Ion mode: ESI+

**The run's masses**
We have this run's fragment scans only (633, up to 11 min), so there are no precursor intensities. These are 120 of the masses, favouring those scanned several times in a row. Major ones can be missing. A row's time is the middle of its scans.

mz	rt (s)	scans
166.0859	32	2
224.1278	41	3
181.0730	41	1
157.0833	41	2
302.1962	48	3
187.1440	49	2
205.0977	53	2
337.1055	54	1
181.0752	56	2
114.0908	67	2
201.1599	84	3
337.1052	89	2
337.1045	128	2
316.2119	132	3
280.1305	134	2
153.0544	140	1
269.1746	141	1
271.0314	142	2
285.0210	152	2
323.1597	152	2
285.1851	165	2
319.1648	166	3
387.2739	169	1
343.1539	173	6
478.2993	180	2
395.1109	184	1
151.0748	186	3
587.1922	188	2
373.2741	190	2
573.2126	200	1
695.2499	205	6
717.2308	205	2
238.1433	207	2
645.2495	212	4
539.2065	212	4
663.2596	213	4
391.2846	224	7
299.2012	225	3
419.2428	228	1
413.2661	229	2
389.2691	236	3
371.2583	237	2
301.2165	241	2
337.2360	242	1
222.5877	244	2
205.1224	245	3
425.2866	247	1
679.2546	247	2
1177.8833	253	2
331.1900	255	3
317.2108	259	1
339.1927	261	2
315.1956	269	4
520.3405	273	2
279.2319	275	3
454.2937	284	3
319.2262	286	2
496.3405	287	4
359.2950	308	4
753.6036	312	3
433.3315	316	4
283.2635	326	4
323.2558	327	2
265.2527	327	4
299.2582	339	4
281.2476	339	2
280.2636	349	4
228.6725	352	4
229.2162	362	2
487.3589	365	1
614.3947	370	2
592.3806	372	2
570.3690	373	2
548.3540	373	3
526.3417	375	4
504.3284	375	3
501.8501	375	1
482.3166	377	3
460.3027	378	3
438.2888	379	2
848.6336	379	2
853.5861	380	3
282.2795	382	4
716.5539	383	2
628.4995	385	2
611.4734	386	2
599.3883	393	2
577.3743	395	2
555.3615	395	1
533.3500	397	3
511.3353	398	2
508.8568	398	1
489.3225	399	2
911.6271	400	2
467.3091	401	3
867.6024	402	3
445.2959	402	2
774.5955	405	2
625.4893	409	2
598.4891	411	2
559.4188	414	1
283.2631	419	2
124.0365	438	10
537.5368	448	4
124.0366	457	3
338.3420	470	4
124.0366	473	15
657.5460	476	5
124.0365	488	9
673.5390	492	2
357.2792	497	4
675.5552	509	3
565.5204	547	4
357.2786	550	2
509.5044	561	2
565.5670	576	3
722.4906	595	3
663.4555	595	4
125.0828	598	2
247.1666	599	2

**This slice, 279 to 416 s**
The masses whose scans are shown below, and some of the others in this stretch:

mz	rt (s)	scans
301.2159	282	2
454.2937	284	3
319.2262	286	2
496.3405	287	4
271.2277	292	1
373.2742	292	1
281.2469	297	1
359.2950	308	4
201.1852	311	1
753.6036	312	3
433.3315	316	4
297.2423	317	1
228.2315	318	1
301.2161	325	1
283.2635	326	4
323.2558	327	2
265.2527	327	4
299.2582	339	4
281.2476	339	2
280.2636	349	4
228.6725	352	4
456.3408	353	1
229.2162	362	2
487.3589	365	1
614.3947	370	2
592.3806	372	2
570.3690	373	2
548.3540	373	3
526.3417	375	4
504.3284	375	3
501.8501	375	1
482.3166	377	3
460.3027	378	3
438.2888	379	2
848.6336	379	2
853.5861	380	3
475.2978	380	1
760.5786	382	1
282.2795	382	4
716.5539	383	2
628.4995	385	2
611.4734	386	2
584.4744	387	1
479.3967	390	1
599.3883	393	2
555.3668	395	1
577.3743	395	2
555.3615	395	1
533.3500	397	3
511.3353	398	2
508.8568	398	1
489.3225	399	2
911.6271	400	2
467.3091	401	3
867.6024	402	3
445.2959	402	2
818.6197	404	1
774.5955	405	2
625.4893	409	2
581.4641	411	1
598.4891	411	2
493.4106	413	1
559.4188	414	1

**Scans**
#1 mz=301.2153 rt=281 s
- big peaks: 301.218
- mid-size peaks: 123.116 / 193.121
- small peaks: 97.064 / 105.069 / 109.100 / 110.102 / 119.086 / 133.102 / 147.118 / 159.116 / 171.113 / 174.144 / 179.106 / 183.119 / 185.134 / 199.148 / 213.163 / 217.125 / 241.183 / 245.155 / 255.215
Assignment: The ion is C20H29O2+.

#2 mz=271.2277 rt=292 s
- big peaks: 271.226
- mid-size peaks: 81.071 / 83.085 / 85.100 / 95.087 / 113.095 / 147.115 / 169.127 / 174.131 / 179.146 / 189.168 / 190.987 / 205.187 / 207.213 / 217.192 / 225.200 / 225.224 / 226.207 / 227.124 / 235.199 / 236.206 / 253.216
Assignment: Tentative composition C16H31O3+.

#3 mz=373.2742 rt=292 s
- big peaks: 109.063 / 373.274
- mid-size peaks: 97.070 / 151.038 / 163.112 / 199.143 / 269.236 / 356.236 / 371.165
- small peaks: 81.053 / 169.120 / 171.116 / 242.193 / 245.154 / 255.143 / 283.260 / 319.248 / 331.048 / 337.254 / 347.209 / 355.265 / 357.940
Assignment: The ion is C24H37O3+. This scan alone may not settle the call.

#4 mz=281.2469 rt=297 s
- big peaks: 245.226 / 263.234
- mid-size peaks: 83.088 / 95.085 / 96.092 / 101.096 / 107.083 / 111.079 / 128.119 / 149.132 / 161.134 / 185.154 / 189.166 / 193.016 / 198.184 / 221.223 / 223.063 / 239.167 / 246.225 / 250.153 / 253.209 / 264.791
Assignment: The ion is C18H33O2+.

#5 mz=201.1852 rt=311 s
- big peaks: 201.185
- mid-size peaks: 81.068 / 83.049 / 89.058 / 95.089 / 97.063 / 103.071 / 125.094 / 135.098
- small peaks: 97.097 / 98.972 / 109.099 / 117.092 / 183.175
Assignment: The ion is C12H25O2+. This scan alone may not settle the call.

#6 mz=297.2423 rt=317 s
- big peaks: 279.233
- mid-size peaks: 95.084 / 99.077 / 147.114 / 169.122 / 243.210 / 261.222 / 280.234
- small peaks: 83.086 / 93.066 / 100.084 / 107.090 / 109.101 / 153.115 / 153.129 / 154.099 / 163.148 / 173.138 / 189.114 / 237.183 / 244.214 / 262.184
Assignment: The ion is C18H33O3+.

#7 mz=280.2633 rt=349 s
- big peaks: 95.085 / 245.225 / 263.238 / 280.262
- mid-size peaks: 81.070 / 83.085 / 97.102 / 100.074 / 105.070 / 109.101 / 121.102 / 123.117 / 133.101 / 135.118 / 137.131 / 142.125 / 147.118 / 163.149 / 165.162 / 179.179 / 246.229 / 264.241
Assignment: The ion is C18H34NO+. (p = 1.00).
Peak assignments:
  81.070 C6H9+
  83.085 C6H11+
  95.085 C7H11+
  97.102 C7H13+
  105.070 C8H9+
  109.101 C8H13+
  121.102 C9H13+
  123.117 C9H15+
  133.101 C10H13+
  135.118 C10H15+
  179.179 C13H23+
  245.225 C18H29+
  280.262 precursor

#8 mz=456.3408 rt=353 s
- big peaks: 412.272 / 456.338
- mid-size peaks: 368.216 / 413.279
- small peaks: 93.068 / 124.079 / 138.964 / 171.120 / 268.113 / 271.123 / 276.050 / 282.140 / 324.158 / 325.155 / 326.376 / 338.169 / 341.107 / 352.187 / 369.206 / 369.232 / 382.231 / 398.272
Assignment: [M]+ of C31H42N3, probably ethyl violet, CCN(CC)c1ccc(C(=C2C=CC(=[N+](CC)CC)C=C2)c2ccc(N(CC)CC)cc2)cc1. This scan alone may not settle the call. (p = 0.78).
Structure candidates for C31H42N3 [M]+, most likely first:
  ethyl violet, CCN(CC)c1ccc(C(=C2C=CC(=[N+](CC)CC)C=C2)c2ccc(N(CC)CC)cc2)cc1 (78%)
  something else (22%)
Peak assignments:
  271.123 C19H15N2+
  369.232 C26H29N2+
  398.272 C28H34N2+•
  412.272 C28H34N3+
  413.279 C28H35N3+•
  456.338 precursor

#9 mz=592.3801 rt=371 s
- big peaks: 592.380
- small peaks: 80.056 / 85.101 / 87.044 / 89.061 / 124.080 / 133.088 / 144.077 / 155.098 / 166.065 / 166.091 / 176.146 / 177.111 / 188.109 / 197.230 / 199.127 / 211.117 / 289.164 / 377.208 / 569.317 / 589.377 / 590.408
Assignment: Small ions: 87.044 C4H7O2+, 85.101 C6H13+.

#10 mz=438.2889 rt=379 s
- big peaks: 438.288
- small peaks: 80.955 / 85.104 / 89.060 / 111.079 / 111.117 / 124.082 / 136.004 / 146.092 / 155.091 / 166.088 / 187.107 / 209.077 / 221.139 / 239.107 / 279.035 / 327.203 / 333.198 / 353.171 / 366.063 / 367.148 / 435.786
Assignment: Small ions: 146.092 C5H12N3O2+, 111.117 C8H15+, 89.060 C4H9O2+. Possible markers: 89.060 (polyethylene glycol unit).

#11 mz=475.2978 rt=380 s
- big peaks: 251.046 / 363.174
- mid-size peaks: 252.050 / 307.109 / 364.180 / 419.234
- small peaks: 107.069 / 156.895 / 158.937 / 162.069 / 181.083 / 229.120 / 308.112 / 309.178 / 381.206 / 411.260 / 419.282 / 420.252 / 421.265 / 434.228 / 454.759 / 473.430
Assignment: The ion is C28H44O4P+. This scan alone may not settle the call.

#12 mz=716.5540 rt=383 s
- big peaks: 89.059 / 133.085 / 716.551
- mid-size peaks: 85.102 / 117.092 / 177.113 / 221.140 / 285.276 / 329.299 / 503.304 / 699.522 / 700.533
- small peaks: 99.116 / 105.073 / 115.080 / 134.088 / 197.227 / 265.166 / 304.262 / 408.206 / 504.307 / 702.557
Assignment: Tentative composition C36H78NO12+. (p = 0.74).
Peak assignments:
  85.102 C6H13+
  89.059 C4H9O2+
  99.116 C7H15+
  133.085 C6H13O3+
  197.227 C14H29+
  221.140 C13H19NO2+•
  265.166 C15H23NO3+•
  304.262 C20H34NO+
  503.304 C22H47O12+
  699.522 C36H75O12+
  716.551 precursor

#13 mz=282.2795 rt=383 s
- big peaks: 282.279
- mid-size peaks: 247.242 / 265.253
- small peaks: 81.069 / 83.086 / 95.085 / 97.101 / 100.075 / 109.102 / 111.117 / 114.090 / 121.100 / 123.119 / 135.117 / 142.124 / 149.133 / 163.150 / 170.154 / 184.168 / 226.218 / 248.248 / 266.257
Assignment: Tentatively the lipid FA 18:1 amide (C18H35NO, [M+H]+). (p = 0.53).
Peak assignments:
  81.069 C6H9+
  83.086 C6H11+
  95.085 C7H11+
  97.101 C7H13+
  100.075 C5H10NO+
  109.102 C8H13+
  111.117 C8H15+
  114.090 C6H12NO+
  121.100 C9H13+
  135.117 C10H15+
  149.133 C11H17+
  170.154 C10H20NO+
  184.168 C11H22NO+
  247.242 C18H31+
  265.253 C18H33O+
  282.279 precursor

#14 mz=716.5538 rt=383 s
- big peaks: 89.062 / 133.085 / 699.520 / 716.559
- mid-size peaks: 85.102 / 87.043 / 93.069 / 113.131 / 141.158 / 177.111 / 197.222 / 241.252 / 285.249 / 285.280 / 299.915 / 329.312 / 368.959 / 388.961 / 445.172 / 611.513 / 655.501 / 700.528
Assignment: Small ions: 93.069 C7H9+, 87.043 C4H7O2+.

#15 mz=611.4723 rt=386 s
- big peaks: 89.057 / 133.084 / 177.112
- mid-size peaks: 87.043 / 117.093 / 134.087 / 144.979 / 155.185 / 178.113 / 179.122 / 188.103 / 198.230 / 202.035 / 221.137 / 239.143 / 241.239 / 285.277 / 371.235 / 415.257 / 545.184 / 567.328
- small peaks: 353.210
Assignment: Ion C32H67O10+, likely [M+H]+ of C32H66O10; structure open.

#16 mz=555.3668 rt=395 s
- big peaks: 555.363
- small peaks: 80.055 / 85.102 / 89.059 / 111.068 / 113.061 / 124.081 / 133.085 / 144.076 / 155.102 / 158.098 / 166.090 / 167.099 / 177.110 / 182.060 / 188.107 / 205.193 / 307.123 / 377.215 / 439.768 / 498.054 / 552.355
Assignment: Small ions: 89.059 C4H9O2+, 85.102 C6H13+. Possible markers: 89.059 (polyethylene glycol unit).

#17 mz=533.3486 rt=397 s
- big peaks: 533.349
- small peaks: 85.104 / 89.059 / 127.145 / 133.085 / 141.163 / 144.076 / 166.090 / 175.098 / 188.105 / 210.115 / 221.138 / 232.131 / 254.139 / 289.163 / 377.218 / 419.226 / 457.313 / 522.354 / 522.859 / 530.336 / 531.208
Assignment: Small ions: 144.076 C5H10N3O2+, 141.163 C10H21+, 89.059 C4H9O2+. Possible markers: 89.059 (polyethylene glycol unit).

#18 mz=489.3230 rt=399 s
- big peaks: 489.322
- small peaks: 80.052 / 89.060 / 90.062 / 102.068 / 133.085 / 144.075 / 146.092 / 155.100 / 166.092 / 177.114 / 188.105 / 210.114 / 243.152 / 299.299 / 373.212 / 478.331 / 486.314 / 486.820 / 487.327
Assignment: Small ions: 144.075 C5H10N3O2+, 89.060 C4H9O2+. Possible markers: 89.060 (polyethylene glycol unit).

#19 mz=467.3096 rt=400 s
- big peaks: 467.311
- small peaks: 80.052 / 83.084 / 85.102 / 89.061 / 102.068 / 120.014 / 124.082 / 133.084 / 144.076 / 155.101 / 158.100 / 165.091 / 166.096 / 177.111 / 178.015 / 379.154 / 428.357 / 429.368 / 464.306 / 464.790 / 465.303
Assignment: Small ions: 144.076 C5H10N3O2+, 83.084 C6H11+.

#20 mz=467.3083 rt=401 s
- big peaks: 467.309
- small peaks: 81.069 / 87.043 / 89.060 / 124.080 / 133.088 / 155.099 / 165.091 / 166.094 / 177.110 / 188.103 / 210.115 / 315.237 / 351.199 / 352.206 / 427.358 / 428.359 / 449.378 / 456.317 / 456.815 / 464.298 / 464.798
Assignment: Small ions: 89.060 C4H9O2+, 87.043 C4H7O2+. Possible markers: 89.060 (polyethylene glycol unit).

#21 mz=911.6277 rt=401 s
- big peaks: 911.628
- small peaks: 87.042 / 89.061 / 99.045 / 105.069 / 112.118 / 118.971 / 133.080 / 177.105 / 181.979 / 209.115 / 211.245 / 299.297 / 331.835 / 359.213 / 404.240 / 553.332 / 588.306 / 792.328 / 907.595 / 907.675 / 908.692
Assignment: Small ions: 105.069 C8H9+.

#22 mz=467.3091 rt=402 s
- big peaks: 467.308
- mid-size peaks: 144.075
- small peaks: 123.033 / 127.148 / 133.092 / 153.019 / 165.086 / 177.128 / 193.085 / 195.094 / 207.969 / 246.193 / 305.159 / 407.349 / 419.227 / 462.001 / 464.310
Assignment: Small ions: 144.075 C5H10N3O2+, 127.148 C9H19+.

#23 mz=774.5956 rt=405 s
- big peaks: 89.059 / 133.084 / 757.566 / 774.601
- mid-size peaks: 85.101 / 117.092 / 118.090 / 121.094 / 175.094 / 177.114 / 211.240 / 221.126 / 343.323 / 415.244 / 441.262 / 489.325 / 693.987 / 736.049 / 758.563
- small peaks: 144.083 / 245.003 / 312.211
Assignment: Losses from the precursor: NH3 to 757.566. Small ions: 89.059 C4H9O2+, 85.101 C6H13+. Possible markers: 89.059 (polyethylene glycol unit).

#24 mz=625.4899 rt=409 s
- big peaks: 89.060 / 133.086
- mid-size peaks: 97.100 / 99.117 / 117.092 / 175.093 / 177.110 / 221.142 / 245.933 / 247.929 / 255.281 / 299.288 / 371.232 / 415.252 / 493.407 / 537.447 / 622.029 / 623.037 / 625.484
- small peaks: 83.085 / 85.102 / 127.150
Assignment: Tentative composition C33H69O10+. (p = 0.59).
Structure candidates for C33H68O10 [M+H]+, most likely first:
  CCCCCCCCCCCCCCCOCCOCCOCCOCCOCCOCCOCCOCCOCCO (20%)
  something else (80%)
Peak assignments:
  83.085 C6H11+
  85.102 C6H13+
  89.060 C4H9O2+
  97.100 C7H13+
  99.117 C7H15+
  117.092 C6H13O2+
  133.086 C6H13O3+
  415.252 C18H39O10+
  493.407 C27H57O7+
  625.484 precursor

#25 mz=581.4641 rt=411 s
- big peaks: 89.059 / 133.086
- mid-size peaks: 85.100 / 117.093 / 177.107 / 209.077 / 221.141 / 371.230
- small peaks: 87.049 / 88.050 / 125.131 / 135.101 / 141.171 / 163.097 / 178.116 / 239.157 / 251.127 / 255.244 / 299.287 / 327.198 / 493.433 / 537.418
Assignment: Tentative composition C31H65O9+. (p = 0.53).
Structure candidates for C31H64O9 [M+H]+, most likely first:
  CCCCCCCCCCCCCCCOCCOCCOCCOCCOCCOCCOCCOCCO (15%)
  something else (85%)
Peak assignments:
  85.100 C6H13+
  125.131 C9H17+
  135.101 C6H15O3+
  163.097 C7H15O4+
  251.127 C14H19O4+

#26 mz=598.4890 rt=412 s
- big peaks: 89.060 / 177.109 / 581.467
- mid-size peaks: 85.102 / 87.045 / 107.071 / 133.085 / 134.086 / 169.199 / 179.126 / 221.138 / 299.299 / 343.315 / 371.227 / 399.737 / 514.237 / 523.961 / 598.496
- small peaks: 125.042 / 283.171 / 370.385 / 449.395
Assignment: Tentative composition C31H68NO9+.

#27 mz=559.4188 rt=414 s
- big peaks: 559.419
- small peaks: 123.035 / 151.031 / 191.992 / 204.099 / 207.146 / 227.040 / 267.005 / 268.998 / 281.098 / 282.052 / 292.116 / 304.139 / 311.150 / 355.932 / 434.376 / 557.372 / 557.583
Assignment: Tentative composition C29H60NaO8+. This ion alone may not settle the call.

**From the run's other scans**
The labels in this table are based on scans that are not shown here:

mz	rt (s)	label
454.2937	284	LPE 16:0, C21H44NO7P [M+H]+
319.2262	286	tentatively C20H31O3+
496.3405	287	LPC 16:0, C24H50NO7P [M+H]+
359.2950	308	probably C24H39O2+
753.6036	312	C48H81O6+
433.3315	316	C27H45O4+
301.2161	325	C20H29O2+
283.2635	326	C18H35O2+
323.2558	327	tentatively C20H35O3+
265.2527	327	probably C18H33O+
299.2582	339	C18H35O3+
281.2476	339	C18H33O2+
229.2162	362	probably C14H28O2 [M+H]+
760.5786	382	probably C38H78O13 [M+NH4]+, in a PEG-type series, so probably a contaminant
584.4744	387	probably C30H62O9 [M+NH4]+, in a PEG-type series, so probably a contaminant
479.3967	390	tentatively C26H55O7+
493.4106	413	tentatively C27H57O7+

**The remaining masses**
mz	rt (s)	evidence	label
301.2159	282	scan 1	probably C20H29O2+
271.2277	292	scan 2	tentatively C16H31O3+
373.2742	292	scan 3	probably C24H37O3+
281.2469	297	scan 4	probably C18H33O2+
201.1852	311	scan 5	probably C12H25O2+
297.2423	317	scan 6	probably C18H33O3+
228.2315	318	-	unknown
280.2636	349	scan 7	C18H34NO+
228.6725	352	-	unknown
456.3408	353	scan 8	likely ethyl violet, C31H42N3 [M]+, usually a lab contaminant
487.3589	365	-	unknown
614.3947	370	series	probably an ethoxylated polymer, one of a series 44.026 Da apart in neutral mass
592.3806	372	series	probably an ethoxylated polymer, one of a series 44.026 Da apart in neutral mass
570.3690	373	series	probably an ethoxylated polymer, one of a series 44.026 Da apart in neutral mass
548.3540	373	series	probably an ethoxylated polymer, one of a series 44.026 Da apart in neutral mass
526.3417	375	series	probably an ethoxylated polymer, one of a series 44.026 Da apart in neutral mass
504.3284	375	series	probably an ethoxylated polymer, one of a series 44.026 Da apart in neutral mass
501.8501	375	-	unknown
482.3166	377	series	probably an ethoxylated polymer, one of a series 44.026 Da apart in neutral mass
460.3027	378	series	probably an ethoxylated polymer, one of a series 44.026 Da apart in neutral mass
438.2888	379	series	probably an ethoxylated polymer, one of a series 44.026 Da apart in neutral mass
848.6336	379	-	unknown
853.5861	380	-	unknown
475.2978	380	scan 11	probably C28H44O4P+
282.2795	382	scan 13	tentatively FA 18:1 amide, C18H35NO [M+H]+, usually a lab contaminant
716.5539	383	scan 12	tentatively C36H78NO12+, in a PEG-type series, so probably a contaminant
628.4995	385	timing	probably [M+NH4]+ of the molecule that gives 611.4734 (C32H66O10)
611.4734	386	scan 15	probably C32H66O10 [M+H]+
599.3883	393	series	probably an ethoxylated polymer, one of a series 44.026 Da apart in neutral mass
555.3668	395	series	probably an ethoxylated polymer, one of a series 44.026 Da apart in neutral mass
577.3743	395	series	probably an ethoxylated polymer, one of a series 44.026 Da apart in neutral mass
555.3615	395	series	probably an ethoxylated polymer, one of a series 44.026 Da apart in neutral mass
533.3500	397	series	probably an ethoxylated polymer, one of a series 44.026 Da apart in neutral mass
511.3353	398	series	probably an ethoxylated polymer, one of a series 44.026 Da apart in neutral mass
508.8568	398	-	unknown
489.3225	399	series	probably an ethoxylated polymer, one of a series 44.026 Da apart in neutral mass
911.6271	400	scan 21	unknown
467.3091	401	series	probably an ethoxylated polymer, one of a series 44.026 Da apart in neutral mass
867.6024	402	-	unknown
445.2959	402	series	probably an ethoxylated polymer, one of a series 44.026 Da apart in neutral mass
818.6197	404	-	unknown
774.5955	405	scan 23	unknown
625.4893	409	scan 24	tentatively C33H69O10+
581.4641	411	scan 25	tentatively C31H65O9+
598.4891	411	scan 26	tentatively C31H68NO9+
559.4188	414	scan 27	tentatively C29H60NaO8+

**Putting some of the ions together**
- At 386 s, 2 masses probably come from one molecule, C32H66O10: 611.4734 [M+H]+ and 628.4995 [M+NH4]+.